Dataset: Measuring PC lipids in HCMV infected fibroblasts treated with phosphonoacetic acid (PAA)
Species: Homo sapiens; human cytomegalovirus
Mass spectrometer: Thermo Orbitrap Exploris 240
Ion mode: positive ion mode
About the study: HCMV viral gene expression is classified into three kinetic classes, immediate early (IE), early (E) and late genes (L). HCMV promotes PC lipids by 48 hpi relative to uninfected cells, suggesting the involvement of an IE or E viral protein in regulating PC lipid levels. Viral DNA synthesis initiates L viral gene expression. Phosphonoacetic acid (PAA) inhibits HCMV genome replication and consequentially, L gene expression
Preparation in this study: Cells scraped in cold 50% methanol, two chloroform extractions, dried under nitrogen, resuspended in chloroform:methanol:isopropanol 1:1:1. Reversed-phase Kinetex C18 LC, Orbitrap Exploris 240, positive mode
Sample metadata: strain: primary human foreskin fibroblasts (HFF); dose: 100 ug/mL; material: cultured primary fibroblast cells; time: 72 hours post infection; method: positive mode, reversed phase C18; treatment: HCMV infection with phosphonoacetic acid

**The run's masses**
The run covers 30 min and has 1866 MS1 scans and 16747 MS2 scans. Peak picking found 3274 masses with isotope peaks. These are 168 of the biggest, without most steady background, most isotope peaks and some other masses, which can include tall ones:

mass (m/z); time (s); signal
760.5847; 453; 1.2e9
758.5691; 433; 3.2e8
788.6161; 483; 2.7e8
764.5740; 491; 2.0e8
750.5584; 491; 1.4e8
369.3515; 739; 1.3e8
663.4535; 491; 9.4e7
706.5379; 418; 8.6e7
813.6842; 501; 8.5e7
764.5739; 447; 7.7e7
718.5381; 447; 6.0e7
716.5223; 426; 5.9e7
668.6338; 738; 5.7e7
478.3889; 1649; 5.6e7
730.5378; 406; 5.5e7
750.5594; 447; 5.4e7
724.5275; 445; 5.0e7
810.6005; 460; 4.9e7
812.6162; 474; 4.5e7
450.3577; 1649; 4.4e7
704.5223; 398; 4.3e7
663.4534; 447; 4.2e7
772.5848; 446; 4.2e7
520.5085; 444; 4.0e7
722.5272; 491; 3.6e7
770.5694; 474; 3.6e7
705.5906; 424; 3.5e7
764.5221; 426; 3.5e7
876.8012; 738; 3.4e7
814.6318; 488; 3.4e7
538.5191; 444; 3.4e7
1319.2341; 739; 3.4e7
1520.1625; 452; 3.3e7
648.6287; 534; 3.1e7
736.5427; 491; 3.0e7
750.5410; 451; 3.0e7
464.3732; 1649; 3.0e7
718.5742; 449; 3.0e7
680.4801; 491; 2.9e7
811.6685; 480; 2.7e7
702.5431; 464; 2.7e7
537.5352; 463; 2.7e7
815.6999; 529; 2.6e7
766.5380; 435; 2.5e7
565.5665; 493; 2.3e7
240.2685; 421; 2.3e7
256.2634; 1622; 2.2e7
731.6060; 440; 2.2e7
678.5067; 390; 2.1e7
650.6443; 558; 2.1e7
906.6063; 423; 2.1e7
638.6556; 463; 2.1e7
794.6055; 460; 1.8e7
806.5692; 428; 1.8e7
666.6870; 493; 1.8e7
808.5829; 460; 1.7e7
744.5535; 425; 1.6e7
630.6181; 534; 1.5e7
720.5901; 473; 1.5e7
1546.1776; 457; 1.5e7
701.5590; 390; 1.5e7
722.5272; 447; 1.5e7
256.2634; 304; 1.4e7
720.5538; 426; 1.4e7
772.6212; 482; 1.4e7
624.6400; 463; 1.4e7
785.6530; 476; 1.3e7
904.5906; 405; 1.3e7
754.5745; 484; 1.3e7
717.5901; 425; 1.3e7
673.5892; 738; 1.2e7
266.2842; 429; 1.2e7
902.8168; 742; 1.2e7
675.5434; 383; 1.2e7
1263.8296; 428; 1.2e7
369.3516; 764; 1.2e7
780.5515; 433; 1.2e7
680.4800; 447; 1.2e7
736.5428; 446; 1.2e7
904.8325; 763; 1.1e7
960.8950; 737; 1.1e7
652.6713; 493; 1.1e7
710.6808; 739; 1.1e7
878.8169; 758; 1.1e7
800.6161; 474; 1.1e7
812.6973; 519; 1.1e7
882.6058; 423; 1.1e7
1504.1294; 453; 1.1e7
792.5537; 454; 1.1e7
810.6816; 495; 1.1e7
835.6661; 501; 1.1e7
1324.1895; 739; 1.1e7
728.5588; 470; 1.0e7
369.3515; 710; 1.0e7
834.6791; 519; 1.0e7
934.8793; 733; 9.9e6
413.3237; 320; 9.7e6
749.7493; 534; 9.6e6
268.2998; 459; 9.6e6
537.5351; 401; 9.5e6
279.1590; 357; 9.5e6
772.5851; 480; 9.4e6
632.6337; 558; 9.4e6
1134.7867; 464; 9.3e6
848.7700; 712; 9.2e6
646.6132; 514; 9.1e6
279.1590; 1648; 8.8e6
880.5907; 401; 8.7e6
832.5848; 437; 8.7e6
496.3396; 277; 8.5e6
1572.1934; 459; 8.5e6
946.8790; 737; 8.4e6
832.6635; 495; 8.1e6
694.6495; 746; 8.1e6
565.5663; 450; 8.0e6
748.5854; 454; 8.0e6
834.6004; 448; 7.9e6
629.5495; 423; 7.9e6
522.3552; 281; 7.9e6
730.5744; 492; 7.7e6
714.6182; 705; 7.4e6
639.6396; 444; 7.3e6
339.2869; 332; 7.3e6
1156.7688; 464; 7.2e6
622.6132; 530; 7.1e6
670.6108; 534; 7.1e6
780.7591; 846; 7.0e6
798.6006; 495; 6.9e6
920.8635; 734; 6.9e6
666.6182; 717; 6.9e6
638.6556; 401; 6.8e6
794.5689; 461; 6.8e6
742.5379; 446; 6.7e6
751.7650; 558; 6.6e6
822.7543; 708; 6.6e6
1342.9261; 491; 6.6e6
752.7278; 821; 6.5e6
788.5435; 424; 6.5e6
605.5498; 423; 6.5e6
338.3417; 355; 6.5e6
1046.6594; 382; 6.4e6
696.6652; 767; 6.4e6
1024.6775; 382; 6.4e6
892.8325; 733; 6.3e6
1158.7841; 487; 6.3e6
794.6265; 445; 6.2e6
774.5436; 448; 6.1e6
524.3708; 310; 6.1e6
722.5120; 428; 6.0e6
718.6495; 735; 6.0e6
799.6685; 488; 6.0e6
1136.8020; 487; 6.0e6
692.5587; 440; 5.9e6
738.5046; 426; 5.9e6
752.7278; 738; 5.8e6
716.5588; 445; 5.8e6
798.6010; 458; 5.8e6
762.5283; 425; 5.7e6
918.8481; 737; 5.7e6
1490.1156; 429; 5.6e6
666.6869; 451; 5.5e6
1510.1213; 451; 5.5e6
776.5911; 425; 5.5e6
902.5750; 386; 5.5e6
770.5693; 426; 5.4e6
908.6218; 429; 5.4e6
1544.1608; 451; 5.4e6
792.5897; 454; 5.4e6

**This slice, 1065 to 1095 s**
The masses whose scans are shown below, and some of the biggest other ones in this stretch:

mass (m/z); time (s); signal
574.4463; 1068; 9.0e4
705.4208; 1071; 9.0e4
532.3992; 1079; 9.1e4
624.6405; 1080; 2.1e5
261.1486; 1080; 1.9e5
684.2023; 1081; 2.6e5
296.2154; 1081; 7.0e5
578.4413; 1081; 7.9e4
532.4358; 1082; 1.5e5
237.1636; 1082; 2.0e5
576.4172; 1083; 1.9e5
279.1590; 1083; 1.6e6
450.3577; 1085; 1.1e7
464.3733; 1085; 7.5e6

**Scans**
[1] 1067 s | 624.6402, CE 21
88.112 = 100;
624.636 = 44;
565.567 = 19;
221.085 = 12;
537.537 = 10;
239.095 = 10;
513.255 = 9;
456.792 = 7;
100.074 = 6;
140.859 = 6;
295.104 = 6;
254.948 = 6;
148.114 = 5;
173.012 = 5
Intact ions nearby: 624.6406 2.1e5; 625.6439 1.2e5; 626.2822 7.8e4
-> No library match. Formula: undetermined. Neutral losses: C3H9N to 565.567.

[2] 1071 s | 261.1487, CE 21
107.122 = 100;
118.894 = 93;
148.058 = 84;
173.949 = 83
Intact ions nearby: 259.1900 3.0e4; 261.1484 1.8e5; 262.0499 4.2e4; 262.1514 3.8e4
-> The ion is C16H21O3+. Another ion of the same compound would help confirm this.

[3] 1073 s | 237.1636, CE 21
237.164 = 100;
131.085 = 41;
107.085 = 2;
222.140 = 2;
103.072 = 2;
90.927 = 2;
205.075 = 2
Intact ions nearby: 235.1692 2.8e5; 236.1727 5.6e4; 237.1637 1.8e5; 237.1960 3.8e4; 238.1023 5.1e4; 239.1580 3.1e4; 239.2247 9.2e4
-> The ion is C18H21+.
Peaks:
107.085 = C8H11+
131.085 = C10H11+
237.164 = C18H21+ precursor

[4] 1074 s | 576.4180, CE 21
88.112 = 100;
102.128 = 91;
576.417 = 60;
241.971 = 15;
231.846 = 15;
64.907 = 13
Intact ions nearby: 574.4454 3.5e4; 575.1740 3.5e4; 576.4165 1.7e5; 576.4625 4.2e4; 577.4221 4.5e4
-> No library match. Formula: undetermined.

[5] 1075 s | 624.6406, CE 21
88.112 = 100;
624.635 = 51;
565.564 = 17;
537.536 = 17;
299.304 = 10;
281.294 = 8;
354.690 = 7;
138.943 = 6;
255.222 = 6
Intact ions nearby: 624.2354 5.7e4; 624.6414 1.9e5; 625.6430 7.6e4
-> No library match. Tentative formulas, best first: C39H82N3O2+, score 0.14.

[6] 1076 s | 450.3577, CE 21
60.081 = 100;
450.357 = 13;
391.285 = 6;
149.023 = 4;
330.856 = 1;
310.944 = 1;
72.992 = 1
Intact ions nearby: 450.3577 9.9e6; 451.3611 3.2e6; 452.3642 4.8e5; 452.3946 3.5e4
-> The ion is C27H48NO4+.
Peaks:
60.081 = C3H10N+
149.023 = C8H5O3+
391.285 = C24H39O4+ (C3H9N lost)
450.357 = C27H48NO4+ precursor

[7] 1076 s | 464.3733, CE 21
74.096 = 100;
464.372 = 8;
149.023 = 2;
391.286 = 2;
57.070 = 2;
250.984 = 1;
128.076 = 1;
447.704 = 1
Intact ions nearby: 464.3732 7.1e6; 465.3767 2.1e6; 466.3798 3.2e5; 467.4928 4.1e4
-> Best ion formula, uncertain: C28H50NO4+.
Peaks:
74.096 = C4H12N+
464.372 = C28H50NO4+ precursor

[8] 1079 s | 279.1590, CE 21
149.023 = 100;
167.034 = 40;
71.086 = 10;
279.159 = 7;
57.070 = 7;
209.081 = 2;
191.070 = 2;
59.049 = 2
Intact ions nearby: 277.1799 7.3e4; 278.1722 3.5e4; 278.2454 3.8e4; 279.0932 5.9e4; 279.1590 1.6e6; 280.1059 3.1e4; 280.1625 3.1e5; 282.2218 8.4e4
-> Tentatively MEHP, CCCCC(CC)COC(=O)c1ccccc1C(=O)O (C16H22O4, [M+H]+). Likely class: Benzene and substituted derivatives.
Peaks:
57.070 = C4H9+
71.086 = C5H11+
149.023 = C8H5O3+
167.034 = C8H7O4+
279.159 = C16H23O4+ precursor
Structure candidates for C16H22O4 [M+H]+, most likely first:
MEHP, CCCCC(CC)COC(=O)c1ccccc1C(=O)O: 67%
Octyl hydrogen phthalate, CCCCCCCCOC(=O)c1ccccc1C(=O)O: 4%
none of these: 29%

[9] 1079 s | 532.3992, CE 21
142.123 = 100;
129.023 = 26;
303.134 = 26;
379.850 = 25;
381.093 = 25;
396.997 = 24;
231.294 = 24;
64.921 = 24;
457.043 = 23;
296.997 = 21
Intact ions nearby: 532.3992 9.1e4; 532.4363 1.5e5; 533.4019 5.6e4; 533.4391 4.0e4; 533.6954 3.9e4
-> Best ion formula, uncertain: C32H54NO5+. This scan alone may not settle the call. Much of the strong signal is not assigned to this ion. The spectrum may be mixed.

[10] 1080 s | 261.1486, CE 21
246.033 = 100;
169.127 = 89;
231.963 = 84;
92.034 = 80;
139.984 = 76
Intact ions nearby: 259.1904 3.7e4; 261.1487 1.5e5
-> The ion is C16H21O3+. Another ion of the same compound would help confirm this.

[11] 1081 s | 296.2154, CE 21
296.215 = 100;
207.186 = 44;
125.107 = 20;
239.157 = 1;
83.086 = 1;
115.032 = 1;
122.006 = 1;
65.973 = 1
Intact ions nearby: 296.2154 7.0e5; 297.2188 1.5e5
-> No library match. Tentative formulas, best first: C16H30N3S+, score 0.86. If right, neutral C16H29N3S, [M+H]+. Assuming C16H30N3S+: peaks explained: 207.186 C13H23N2+, 125.107 C7H13N2+.

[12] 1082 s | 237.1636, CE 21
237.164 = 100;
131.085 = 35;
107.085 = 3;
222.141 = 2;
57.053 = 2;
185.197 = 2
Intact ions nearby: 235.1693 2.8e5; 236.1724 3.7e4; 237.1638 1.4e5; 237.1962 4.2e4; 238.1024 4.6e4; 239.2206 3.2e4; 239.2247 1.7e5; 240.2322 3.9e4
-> The ion is C18H21+.
Peaks:
107.085 = C8H11+
131.085 = C10H11+
237.164 = C18H21+ precursor

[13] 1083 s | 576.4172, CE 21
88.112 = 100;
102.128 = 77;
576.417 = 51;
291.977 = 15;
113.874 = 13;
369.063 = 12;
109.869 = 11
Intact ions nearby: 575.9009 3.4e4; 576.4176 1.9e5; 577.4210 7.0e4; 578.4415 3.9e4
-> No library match. Formula: undetermined.

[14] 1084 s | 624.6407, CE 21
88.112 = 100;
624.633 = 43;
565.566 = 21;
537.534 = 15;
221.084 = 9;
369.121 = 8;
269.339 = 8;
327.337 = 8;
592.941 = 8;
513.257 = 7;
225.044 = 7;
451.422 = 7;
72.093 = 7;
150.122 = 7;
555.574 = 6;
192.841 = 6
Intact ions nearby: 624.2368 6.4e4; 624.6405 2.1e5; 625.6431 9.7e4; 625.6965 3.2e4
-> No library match. Tentative formulas, best first: C39H82N3O2+, score 0.15.

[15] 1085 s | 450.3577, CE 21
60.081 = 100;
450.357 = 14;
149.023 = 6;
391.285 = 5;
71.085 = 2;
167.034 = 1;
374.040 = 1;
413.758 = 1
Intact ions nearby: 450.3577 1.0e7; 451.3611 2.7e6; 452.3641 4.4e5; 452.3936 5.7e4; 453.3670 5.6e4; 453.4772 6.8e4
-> The ion is C27H48NO4+.
Peaks:
60.081 = C3H10N+
149.023 = C8H5O3+
391.285 = C24H39O4+ (C3H9N lost)
450.357 = C27H48NO4+ precursor

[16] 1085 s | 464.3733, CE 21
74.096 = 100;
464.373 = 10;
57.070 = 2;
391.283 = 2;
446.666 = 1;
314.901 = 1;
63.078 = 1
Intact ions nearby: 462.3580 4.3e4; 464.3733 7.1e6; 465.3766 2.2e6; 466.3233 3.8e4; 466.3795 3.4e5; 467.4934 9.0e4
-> Best ion formula, uncertain: C28H50NO4+.
Peaks:
74.096 = C4H12N+
464.373 = C28H50NO4+ precursor

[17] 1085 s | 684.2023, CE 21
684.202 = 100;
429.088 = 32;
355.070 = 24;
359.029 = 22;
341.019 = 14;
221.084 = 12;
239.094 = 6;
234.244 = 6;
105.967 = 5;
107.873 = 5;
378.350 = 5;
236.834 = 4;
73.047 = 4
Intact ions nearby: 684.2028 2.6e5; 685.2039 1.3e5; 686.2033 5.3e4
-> Reads as siloxane background ion.

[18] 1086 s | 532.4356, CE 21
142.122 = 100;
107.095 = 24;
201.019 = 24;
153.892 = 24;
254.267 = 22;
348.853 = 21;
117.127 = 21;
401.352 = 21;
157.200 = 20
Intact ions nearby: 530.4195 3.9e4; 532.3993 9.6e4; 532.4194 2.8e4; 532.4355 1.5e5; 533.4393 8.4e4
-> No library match. Tentative formulas, best first: C33H58NO4+, score 0.19.

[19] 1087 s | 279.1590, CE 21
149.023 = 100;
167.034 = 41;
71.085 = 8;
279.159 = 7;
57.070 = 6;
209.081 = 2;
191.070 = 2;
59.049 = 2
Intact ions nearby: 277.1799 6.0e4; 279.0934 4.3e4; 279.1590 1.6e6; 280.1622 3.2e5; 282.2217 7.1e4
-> Tentatively MEHP, CCCCC(CC)COC(=O)c1ccccc1C(=O)O (C16H22O4, [M+H]+). Likely class: Benzene and substituted derivatives.
Peaks:
57.070 = C4H9+
71.085 = C5H11+
149.023 = C8H5O3+
167.034 = C8H7O4+
279.159 = C16H23O4+ precursor
Structure candidates for C16H22O4 [M+H]+, most likely first:
MEHP, CCCCC(CC)COC(=O)c1ccccc1C(=O)O: 67%
Octyl hydrogen phthalate, CCCCCCCCOC(=O)c1ccccc1C(=O)O: 4%
none of these: 29%

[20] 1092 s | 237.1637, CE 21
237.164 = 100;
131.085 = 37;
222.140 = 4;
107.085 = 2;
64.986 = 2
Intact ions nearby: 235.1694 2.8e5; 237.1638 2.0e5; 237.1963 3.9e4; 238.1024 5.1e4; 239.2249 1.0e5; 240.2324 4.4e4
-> The ion is C18H21+.
Peaks:
107.085 = C8H11+
131.085 = C10H11+
222.140 = C17H18+•
237.164 = C18H21+ precursor
Structure candidates, most likely first:
1,1-bis(3,5-dimethylphenyl)ethanol, Cc1cc(C)cc(C(C)(O)c2cc(C)cc(C)c2)c1 as [M+H-H2O]+: 8%
4-[1-(3,4-dimethylphenyl)ethenyl]-1,2-dimethylbenzene, C=C(c1ccc(C)c(C)c1)c1ccc(C)c(C)c1 as [M+H]+: 5%
1-[1-(3,5-dimethylphenyl)ethenyl]-3,5-dimethylbenzene, C=C(c1cc(C)cc(C)c1)c1cc(C)cc(C)c1 as [M+H]+: 4%
1,1-bis(2,5-dimethylphenyl)ethanol, Cc1ccc(C)c(C(C)(O)c2cc(C)ccc2C)c1 as [M+H-H2O]+: 3%
none of these: 80%

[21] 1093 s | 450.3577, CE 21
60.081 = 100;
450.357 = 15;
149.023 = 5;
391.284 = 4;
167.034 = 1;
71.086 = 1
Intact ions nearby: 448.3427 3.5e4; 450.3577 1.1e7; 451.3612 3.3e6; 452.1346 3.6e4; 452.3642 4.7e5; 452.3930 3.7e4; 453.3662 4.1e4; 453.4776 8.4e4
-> The ion is C27H48NO4+.
Peaks:
60.081 = C3H10N+
149.023 = C8H5O3+
391.284 = C24H39O4+ (C3H9N lost)
450.357 = C27H48NO4+ precursor

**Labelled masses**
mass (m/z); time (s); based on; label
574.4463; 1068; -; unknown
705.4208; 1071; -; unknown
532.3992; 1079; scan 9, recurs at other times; tentatively C32H54NO5+ (the spectrum may be mixed) (perhaps background, or a peak's tail)
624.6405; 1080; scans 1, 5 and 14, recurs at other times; unknown (perhaps background, or a peak's tail)
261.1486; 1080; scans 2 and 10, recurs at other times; probably C16H21O3+ (perhaps background, or a peak's tail)
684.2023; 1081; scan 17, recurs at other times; probably a siloxane background ion (perhaps background, or a peak's tail)
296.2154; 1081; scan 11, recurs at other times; unknown (perhaps background, or a peak's tail)
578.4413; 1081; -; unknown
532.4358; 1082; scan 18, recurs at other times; unknown (perhaps background, or a peak's tail)
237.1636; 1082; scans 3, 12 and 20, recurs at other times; C18H21+ (perhaps background, or a peak's tail)
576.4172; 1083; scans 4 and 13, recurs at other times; unknown (perhaps background, or a peak's tail)
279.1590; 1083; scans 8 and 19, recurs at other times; tentatively MEHP, C16H22O4 [M+H]+, usually a lab contaminant (perhaps background, or a peak's tail)
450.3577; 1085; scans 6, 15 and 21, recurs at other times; C27H48NO4+ (perhaps background, or a peak's tail)
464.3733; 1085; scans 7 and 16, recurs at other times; tentatively C28H50NO4+ (perhaps background, or a peak's tail)